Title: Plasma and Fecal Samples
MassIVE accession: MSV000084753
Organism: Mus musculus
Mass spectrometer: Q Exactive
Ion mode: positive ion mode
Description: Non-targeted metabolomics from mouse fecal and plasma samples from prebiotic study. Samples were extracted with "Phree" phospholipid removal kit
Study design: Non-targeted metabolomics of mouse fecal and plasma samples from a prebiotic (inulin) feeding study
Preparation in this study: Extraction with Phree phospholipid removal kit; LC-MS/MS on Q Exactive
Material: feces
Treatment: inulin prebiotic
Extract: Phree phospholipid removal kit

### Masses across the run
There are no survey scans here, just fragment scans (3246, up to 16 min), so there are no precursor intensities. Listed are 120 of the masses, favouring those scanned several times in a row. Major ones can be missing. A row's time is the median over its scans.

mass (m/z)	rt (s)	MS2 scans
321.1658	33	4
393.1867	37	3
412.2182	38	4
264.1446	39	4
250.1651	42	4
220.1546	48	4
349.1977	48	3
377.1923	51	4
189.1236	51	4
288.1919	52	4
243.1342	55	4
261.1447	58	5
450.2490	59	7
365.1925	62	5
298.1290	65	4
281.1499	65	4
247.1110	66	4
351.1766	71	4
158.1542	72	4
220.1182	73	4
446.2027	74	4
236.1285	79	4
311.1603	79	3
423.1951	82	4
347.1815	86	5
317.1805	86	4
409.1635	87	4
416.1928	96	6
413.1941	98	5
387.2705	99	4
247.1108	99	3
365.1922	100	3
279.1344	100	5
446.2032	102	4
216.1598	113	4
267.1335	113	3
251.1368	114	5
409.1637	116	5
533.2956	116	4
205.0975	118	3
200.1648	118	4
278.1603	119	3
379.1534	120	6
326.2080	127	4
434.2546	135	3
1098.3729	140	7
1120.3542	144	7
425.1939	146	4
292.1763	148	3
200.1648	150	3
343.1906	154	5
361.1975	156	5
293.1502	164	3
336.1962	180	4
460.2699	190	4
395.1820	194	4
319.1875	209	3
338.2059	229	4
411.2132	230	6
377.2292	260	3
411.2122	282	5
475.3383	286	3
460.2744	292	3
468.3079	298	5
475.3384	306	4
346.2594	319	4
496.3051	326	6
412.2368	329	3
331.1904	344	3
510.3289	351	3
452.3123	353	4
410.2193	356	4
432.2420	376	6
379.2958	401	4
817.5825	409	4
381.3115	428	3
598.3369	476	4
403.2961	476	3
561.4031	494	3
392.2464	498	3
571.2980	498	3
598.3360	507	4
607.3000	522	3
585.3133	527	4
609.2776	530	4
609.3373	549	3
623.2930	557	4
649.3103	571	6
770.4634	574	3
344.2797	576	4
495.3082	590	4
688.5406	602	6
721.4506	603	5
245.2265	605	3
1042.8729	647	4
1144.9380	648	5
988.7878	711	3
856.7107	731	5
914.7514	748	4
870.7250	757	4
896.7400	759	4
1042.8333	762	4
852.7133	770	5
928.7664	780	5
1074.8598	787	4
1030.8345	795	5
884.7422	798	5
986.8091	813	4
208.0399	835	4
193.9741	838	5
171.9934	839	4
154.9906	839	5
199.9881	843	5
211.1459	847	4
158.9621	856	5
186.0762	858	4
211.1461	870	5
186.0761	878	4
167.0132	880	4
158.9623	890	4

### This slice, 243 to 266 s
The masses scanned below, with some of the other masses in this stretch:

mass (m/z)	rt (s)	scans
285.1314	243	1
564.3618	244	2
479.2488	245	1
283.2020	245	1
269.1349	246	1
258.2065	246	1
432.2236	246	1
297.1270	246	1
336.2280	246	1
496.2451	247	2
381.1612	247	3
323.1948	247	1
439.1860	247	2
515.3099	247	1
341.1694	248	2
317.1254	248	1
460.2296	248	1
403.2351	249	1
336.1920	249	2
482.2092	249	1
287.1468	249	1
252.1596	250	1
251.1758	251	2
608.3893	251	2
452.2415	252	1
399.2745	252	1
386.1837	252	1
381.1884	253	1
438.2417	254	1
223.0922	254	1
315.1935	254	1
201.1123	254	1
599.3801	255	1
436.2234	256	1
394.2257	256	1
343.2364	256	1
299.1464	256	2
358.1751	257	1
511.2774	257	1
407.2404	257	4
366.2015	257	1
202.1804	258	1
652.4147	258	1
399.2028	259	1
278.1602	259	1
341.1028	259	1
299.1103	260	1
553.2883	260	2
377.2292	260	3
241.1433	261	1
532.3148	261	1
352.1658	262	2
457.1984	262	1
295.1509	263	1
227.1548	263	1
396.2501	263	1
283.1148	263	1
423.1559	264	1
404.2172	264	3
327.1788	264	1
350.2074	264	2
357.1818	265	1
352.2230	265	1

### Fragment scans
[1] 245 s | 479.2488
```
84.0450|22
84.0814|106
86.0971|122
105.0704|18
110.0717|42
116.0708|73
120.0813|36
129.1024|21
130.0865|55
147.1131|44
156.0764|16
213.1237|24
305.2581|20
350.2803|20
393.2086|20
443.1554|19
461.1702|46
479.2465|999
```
By mass alone: 156.0764 C6H10N3O2+, 147.1131 C6H15N2O2+, 130.0865 C6H12NO2+, 129.1024 C6H13N2O+, 120.0813 C8H10N+, 116.0708 C5H10NO2+, 105.0704 C8H9+, 86.0971 C5H12N+, 84.0814 C5H10N+, 84.0450 C4H6NO+. Commonly read as 120.0813 (phenylalanine immonium), 86.0971 (leucine or isoleucine immonium), 84.0814 (lysine or pipecolate immonium), though other structures fit.

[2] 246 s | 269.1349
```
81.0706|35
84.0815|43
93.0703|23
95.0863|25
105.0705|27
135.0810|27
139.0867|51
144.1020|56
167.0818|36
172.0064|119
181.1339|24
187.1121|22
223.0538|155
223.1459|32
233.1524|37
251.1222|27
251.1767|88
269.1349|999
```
By mass alone: 105.0705 C8H9+, 95.0863 C7H11+, 93.0703 C7H9+, 81.0706 C6H9+.

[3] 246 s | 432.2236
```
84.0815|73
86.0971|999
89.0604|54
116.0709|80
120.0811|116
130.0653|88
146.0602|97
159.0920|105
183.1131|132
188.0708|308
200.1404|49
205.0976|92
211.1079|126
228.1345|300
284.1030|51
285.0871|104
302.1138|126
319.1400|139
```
Tentative composition C20H34NO9+. The call may need more than this one scan.
Assigned peaks:
- 89.0604 C4H9O2+
- 188.0708 C11H10NO2+
- 319.1400 C14H23O8+

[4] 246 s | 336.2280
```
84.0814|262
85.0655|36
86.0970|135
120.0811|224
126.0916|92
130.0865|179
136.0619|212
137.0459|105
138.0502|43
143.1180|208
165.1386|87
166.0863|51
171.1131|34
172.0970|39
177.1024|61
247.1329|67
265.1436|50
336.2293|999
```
By mass alone: 171.1131 C8H15N2O2+, 165.1386 C10H17N2+, 143.1180 C7H15N2O+, 136.0619 C5H6N5+, 130.0865 C6H12NO2+, 126.0916 C7H12NO+, 120.0811 C8H10N+, 86.0970 C5H12N+, 85.0655 C5H9O+, 84.0814 C5H10N+. Commonly read as 136.0619 (protonated adenine), 120.0811 (phenylalanine immonium), 86.0970 (leucine or isoleucine immonium), though other structures fit.

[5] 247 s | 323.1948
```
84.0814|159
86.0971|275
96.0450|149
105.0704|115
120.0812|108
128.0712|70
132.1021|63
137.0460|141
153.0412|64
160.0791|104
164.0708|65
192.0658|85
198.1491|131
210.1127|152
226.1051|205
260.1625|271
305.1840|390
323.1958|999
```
Tentative composition C15H28N2NaO4+. The call may need more than this one scan.
Assigned peaks:
- 84.0814 C5H10N+
- 86.0971 C5H12N+
- 96.0450 C5H6NO+
- 105.0704 C8H9+
- 120.0812 C8H10N+
- 128.0712 C6H10NO2+
- 132.1021 C6H14NO2+
- 164.0708 C9H10NO2+
- 198.1491 C11H20NO2+
- 210.1127 C11H16NO3+
- 226.1051 C9H17NNaO4+
- 260.1625 C14H23NNaO2+
- 305.1840 C15H26N2NaO3+
- 323.1958 C15H28N2NaO4+ precursor

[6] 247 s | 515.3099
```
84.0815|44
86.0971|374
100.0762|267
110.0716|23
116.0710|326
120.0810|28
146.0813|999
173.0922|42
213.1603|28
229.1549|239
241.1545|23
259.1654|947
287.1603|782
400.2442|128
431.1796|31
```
By mass alone: 146.0813 C6H12NO3+, 116.0710 C5H10NO2+, 100.0762 C5H10NO+, 86.0971 C5H12N+. Commonly read as 86.0971 (leucine or isoleucine immonium), though other structures fit.

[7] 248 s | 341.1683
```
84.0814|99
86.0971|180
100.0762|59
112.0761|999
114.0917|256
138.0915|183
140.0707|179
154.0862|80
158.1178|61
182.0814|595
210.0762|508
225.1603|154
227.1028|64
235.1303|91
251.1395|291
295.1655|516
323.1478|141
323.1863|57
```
By mass alone: 158.1178 C8H16NO2+, 138.0915 C8H12NO+, 114.0917 C6H12NO+, 112.0761 C6H10NO+, 100.0762 C5H10NO+, 86.0971 C5H12N+, 84.0814 C5H10N+. Commonly read as 86.0971 (leucine or isoleucine immonium), though other structures fit.

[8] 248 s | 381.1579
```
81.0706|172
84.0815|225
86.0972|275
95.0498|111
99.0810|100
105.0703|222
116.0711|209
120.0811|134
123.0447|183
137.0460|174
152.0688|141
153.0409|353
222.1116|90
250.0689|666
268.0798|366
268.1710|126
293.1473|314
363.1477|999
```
Precursor loses H2O to 363.1477. By mass alone: 137.0460 C5H5N4O+, 123.0447 C7H7O2+, 120.0811 C8H10N+, 116.0711 C5H10NO2+, 105.0703 C8H9+, 99.0810 C6H11O+, 95.0498 C6H7O+, 86.0972 C5H12N+, 84.0815 C5H10N+, 81.0706 C6H9+. Commonly read as 86.0972 (leucine or isoleucine immonium), 84.0815 (lysine or pipecolate immonium), though other structures fit.

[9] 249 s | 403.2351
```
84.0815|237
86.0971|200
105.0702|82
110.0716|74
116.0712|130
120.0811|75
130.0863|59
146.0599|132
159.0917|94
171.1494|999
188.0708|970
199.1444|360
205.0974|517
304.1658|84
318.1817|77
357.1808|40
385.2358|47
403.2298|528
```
By mass alone: 159.0917 C10H11N2+, 120.0811 C8H10N+, 116.0712 C5H10NO2+, 110.0716 C5H8N3+, 105.0702 C8H9+, 86.0971 C5H12N+, 84.0815 C5H10N+. Commonly read as 86.0971 (leucine or isoleucine immonium), 84.0815 (lysine or pipecolate immonium), though other structures fit.

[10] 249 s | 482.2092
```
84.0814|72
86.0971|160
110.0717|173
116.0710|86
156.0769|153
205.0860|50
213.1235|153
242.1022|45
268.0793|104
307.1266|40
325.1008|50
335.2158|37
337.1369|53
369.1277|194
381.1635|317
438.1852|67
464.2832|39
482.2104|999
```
Tentative composition C20H33N3NaO9+.
Assigned peaks:
- 84.0814 C5H10N+
- 86.0971 C5H12N+
- 110.0717 C5H8N3+
- 116.0710 C5H10NO2+
- 156.0769 C6H10N3O2+
- 205.0860 C12H13O3+
- 213.1235 C10H17N2O3+
- 242.1022 C11H16NO5+
- 307.1266 C13H20N2NaO5+
- 325.1008 C12H18N2NaO7+
- 337.1369 C14H22N2NaO6+
- 369.1277 C14H22N2NaO8+
- 381.1635 C16H26N2NaO7+
- 438.1852 C18H29N3NaO8+
- 482.2104 C20H33N3NaO9+ precursor

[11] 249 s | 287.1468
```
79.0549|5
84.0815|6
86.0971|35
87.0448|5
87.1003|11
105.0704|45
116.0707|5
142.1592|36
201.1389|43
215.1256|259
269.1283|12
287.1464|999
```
By mass alone: 105.0704 C8H9+, 86.0971 C5H12N+.

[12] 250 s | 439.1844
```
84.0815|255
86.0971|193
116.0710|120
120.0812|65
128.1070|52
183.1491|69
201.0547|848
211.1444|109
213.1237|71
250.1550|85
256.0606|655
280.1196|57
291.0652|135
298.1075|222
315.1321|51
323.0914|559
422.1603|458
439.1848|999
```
Likely formula C24H26N2O6 ([M+H]+, ion C24H27N2O6+).
Assigned peaks:
- 84.0815 C5H10N+
- 86.0971 C5H12N+
- 116.0710 C5H10NO2+
- 120.0812 C8H10N+
- 128.1070 C7H14NO+
- 183.1491 C10H19N2O+
- 201.0547 C12H9O3+
- 211.1444 C11H19N2O2+
- 213.1237 C10H17N2O3+
- 256.0606 C14H10NO4+
- 280.1196 C14H18NO5+
- 291.0652 C18H11O4+
- 298.1075 C17H16NO4+
- 323.0914 C19H15O5+
- 422.1603 C24H24NO6+
- 439.1848 C24H27N2O6+ precursor

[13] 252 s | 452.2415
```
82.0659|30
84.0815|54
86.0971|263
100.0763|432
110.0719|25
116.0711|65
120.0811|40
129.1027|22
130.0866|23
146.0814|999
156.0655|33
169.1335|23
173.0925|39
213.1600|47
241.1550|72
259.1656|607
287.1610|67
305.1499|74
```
Likely formula C22H33N3O7 ([M+H]+, ion C22H34N3O7+). Likely class: Carboxylic acids and derivatives.
Assigned peaks:
- 84.0815 C5H10N+
- 86.0971 C5H12N+
- 100.0763 C5H10NO+
- 116.0711 C5H10NO2+
- 120.0811 C8H10N+
- 146.0814 C6H12NO3+
- 213.1600 C11H21N2O2+
- 241.1550 C12H21N2O3+
- 259.1656 C12H23N2O4+
- 287.1610 C13H23N2O5+
- 305.1499 C16H21N2O4+

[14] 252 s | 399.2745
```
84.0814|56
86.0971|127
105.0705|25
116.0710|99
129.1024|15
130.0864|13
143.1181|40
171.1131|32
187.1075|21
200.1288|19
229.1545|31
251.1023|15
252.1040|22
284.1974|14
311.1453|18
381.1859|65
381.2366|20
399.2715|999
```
By mass alone: 171.1131 C8H15N2O2+, 143.1181 C7H15N2O+, 130.0864 C6H12NO2+, 129.1024 C6H13N2O+, 116.0710 C5H10NO2+, 105.0705 C8H9+, 86.0971 C5H12N+, 84.0814 C5H10N+. Commonly read as 86.0971 (leucine or isoleucine immonium), 84.0814 (lysine or pipecolate immonium), though other structures fit.

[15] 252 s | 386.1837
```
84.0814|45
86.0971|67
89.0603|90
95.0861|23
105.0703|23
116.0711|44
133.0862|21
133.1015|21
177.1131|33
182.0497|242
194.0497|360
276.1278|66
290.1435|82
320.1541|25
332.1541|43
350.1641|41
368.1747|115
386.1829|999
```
Precursor loses H2O to 368.1747, 2 H2O to 350.1641. By mass alone: 133.1015 C10H13+, 133.0862 C6H13O3+, 116.0711 C5H10NO2+, 105.0703 C8H9+, 95.0861 C7H11+, 89.0603 C4H9O2+, 86.0971 C5H12N+, 84.0814 C5H10N+. Commonly read as 89.0603 (polyethylene glycol unit), 86.0971 (leucine or isoleucine immonium), though other structures fit. Formula candidates: C18H29ClN3O4+, score 0.24.

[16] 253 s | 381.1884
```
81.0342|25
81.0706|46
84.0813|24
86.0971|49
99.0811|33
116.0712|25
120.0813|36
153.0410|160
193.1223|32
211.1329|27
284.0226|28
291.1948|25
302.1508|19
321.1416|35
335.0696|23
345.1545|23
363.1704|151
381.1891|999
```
By mass alone: 120.0813 C8H10N+, 116.0712 C5H10NO2+, 99.0811 C6H11O+, 86.0971 C5H12N+, 84.0813 C5H10N+, 81.0706 C6H9+, 81.0342 C5H5O+. Commonly read as 120.0813 (phenylalanine immonium), 86.0971 (leucine or isoleucine immonium), 84.0813 (lysine or pipecolate immonium), though other structures fit.

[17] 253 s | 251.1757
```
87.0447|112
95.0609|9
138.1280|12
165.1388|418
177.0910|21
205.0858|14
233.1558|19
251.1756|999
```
Tentative composition C14H23N2O2+. This scan alone may not settle the call.
Assigned peaks:
- 87.0447 C4H7O2+
- 165.1388 C10H17N2+
- 177.0910 C11H13O2+
- 251.1756 C14H23N2O2+ precursor

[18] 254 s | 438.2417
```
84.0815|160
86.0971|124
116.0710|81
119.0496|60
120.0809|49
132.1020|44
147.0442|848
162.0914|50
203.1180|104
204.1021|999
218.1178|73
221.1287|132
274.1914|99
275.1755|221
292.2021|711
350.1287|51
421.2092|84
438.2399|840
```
[M+H]+ of C25H31N3O4; best candidate, uncertain: Dicoumaroyl Spermidine, O=C(C=Cc1ccc(O)cc1)NCCCCNCCCNC(=O)C=Cc1ccc(O)cc1.
Ranked candidates for C25H31N3O4 [M+H]+:
- 0.50 Dicoumaroyl Spermidine, O=C(C=Cc1ccc(O)cc1)NCCCCNCCCNC(=O)C=Cc1ccc(O)cc1
- 0.09 O=C1CC(c2ccc(O)cc2)NCCCN(C(=O)C=Cc2ccc(O)cc2)CCCCN1
- 0.03 O=C1CC(c2ccc(O)cc2)NCCCCN(C(=O)C=Cc2ccc(O)cc2)CCCN1 (in silico)
- 0.38 not listed
Assigned peaks:
- 84.0815 C5H10N+
- 86.0971 C5H12N+
- 116.0710 C5H10NO2+
- 119.0496 C8H7O+
- 120.0809 C8H10N+
- 132.1020 C6H14NO2+
- 147.0442 C9H7O2+
- 162.0914 C10H12NO+
- 203.1180 C12H15N2O+
- 204.1021 C12H14NO2+
- 218.1178 C13H16NO2+
- 221.1287 C12H17N2O2+
- 274.1914 C16H24N3O+
- 275.1755 C16H23N2O2+
- 292.2021 C16H26N3O2+
- 438.2399 C25H32N3O4+ precursor

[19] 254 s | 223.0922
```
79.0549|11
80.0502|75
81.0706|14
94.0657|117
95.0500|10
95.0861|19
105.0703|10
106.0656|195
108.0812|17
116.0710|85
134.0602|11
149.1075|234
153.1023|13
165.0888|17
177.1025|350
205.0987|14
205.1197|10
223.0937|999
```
By mass alone: 116.0710 C5H10NO2+, 106.0656 C7H8N+, 95.0861 C7H11+, 94.0657 C6H8N+, 80.0502 C5H6N+.

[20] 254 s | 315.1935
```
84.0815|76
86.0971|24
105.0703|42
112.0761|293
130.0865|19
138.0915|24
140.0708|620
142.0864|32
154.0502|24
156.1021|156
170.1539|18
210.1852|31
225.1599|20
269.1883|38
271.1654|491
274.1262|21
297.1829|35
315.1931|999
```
Likely formula C15H26N2O5 ([M+H]+, ion C15H27N2O5+).
Assigned peaks:
- 84.0815 C5H10N+
- 105.0703 C8H9+
- 112.0761 C6H10NO+
- 140.0708 C7H10NO2+
- 142.0864 C7H12NO2+
- 156.1021 C8H14NO2+
- 210.1852 C13H24NO+
- 271.1654 C13H23N2O4+
- 297.1829 C15H25N2O4+
- 315.1931 C15H27N2O5+ precursor

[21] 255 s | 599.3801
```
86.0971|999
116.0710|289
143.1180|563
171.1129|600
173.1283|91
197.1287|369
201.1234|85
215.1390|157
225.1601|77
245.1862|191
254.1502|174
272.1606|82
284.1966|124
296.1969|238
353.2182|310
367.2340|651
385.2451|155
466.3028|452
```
Tentative composition C33H51N4O6+.
Assigned peaks:
- 86.0971 C5H12N+
- 116.0710 C5H10NO2+
- 143.1180 C7H15N2O+
- 171.1129 C8H15N2O2+
- 173.1283 C8H17N2O2+
- 197.1287 C10H17N2O2+
- 201.1234 C9H17N2O3+
- 215.1390 C10H19N2O3+
- 225.1601 C12H21N2O2+
- 245.1862 C12H25N2O3+
- 254.1502 C12H20N3O3+
- 272.1606 C12H22N3O4+
- 284.1966 C14H26N3O3+
- 296.1969 C15H26N3O3+
- 353.2182 C17H29N4O4+
- 367.2340 C18H31N4O4+
- 385.2451 C18H33N4O5+
- 466.3028 C25H42N2O6+•

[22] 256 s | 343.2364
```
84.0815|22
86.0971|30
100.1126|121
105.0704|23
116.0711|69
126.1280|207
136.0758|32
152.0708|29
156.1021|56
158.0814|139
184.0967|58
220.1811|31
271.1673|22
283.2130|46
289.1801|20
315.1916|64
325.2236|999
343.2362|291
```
By mass alone: 156.1021 C8H14NO2+, 126.1280 C8H16N+, 116.0711 C5H10NO2+, 100.1126 C6H14N+.

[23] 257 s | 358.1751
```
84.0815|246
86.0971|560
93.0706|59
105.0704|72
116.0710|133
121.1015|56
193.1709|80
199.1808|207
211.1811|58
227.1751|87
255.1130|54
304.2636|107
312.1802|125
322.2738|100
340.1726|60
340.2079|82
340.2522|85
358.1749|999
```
By mass alone: 121.1015 C9H13+, 116.0710 C5H10NO2+, 105.0704 C8H9+, 93.0706 C7H9+, 86.0971 C5H12N+, 84.0815 C5H10N+. Commonly read as 86.0971 (leucine or isoleucine immonium), 84.0815 (lysine or pipecolate immonium), though other structures fit.

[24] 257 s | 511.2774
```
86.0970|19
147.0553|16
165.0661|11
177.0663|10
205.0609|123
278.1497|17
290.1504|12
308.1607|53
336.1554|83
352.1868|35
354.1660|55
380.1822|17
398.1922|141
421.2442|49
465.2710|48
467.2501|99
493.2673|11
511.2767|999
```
Precursor loses CH2O2 to 465.2710. By mass alone: 86.0970 C5H12N+. Formula candidates: C24H39N4O8+, score 0.25.

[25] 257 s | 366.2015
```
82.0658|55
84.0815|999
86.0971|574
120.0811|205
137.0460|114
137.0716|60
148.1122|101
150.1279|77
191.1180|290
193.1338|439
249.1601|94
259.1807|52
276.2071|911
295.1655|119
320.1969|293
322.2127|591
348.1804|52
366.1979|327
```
Tentative composition C18H28N3O5+. The call may need more than this one scan.
Assigned peaks:
- 82.0658 C5H8N+
- 84.0815 C5H10N+
- 86.0971 C5H12N+
- 120.0811 C8H10N+
- 137.0716 C7H9N2O+
- 148.1122 C10H14N+
- 150.1279 C10H16N+
- 191.1180 C11H15N2O+
- 193.1338 C11H17N2O+
- 249.1601 C14H21N2O2+
- 259.1807 C16H23N2O+
- 276.2071 C16H26N3O+
- 295.1655 C15H23N2O4+
- 320.1969 C17H26N3O3+
- 322.2127 C17H28N3O3+

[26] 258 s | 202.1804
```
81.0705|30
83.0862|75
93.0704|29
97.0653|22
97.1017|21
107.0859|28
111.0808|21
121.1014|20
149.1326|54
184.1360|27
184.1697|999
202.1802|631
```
Likely 11-aminoundecanoicacid, NCCCCCCCCCCC(=O)O or a close isomer (C11H23NO2, [M+H]+). Likely class: Fatty Acyls.
Assigned peaks:
- 83.0862 C6H11+
- 149.1326 C11H17+
- 184.1697 C11H22NO+
- 202.1802 C11H24NO2+ precursor

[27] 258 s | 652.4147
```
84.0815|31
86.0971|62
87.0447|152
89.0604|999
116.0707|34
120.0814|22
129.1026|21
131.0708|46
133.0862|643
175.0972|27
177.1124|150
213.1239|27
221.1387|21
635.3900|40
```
Tentative composition C28H62NO15+. Likely class: Organooxygen compounds.
Assigned peaks:
- 87.0447 C4H7O2+
- 89.0604 C4H9O2+
- 131.0708 C6H11O3+
- 133.0862 C6H13O3+
- 177.1124 C8H17O4+

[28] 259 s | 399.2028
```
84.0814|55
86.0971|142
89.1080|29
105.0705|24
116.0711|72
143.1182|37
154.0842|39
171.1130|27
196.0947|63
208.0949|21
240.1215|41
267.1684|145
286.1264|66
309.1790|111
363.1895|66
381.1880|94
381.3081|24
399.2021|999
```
By mass alone: 143.1182 C7H15N2O+, 116.0711 C5H10NO2+, 105.0705 C8H9+, 89.1080 C4H13N2+, 86.0971 C5H12N+, 84.0814 C5H10N+. Commonly read as 86.0971 (leucine or isoleucine immonium), 84.0814 (lysine or pipecolate immonium), though other structures fit.

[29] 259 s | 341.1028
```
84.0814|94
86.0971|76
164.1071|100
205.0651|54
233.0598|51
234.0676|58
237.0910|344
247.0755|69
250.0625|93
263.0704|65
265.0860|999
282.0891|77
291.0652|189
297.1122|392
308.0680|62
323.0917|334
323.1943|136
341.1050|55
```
Likely formula C19H16O6 ([M+H]+, ion C19H17O6+). This scan alone may not settle the call.
Assigned peaks:
- 205.0651 C15H9O+
- 233.0598 C16H9O2+
- 237.0910 C16H13O2+
- 247.0755 C17H11O2+
- 263.0704 C17H11O3+
- 265.0860 C17H13O3+
- 291.0652 C18H11O4+
- 297.1122 C18H17O4+
- 323.0917 C19H15O5+
- 341.1050 C19H17O6+ precursor

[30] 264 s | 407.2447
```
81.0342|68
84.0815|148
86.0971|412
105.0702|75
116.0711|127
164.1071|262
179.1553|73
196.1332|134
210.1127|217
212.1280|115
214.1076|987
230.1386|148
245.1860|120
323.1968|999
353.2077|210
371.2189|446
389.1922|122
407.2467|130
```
By mass alone: 116.0711 C5H10NO2+, 105.0702 C8H9+, 86.0971 C5H12N+, 84.0815 C5H10N+, 81.0342 C5H5O+. Commonly read as 86.0971 (leucine or isoleucine immonium), though other structures fit.

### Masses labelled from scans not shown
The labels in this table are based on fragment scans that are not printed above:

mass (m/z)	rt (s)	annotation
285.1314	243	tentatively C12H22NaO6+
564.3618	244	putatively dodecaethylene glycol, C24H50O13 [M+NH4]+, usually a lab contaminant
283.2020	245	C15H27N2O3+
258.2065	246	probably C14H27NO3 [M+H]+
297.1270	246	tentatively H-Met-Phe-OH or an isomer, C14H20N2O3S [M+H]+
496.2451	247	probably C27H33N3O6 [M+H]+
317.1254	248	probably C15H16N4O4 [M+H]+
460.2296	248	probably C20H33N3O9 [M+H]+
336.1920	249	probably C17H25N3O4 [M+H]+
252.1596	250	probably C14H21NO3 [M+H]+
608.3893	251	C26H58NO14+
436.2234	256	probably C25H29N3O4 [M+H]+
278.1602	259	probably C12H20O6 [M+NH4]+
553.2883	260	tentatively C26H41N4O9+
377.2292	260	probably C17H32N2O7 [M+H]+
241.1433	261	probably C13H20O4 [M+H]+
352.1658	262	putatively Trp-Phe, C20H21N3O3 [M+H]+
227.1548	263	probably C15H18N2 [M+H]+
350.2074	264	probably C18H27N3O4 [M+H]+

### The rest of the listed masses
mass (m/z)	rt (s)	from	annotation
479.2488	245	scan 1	no label
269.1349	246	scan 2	no label
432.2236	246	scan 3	tentatively C20H34NO9+
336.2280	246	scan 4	no label
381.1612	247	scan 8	no label
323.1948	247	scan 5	tentatively C15H28N2NaO4+
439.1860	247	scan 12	probably C24H26N2O6 [M+H]+
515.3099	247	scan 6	no label
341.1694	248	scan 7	no label
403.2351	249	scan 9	no label
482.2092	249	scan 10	tentatively C20H33N3NaO9+
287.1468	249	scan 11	no label
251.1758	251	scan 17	tentatively C14H23N2O2+
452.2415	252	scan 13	probably C22H33N3O7 [M+H]+
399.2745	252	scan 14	no label
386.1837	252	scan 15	no label
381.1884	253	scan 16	no label
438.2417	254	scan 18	tentatively Dicoumaroyl Spermidine, C25H31N3O4 [M+H]+
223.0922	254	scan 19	no label
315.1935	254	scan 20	probably C15H26N2O5 [M+H]+
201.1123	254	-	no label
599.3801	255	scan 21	tentatively C33H51N4O6+
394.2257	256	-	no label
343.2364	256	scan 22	no label
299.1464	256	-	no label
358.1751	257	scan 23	no label
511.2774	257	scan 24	no label
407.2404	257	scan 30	no label
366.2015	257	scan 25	tentatively C18H28N3O5+
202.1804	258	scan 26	likely 11-aminoundecanoicacid or an isomer, C11H23NO2 [M+H]+, usually a lab contaminant
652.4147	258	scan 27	tentatively C28H62NO15+
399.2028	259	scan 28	no label
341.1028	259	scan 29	probably C19H16O6 [M+H]+
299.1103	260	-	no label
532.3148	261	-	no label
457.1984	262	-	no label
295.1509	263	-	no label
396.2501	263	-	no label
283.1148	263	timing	probably [M+Na]+ of the molecule that gives 278.1602 (C12H20O6)
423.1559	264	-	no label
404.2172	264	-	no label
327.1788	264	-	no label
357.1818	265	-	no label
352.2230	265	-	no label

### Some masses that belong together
- At 259 s, 2 masses probably come from one molecule, C12H20O6: 278.1602 [M+NH4]+ and 283.1148 [M+Na]+.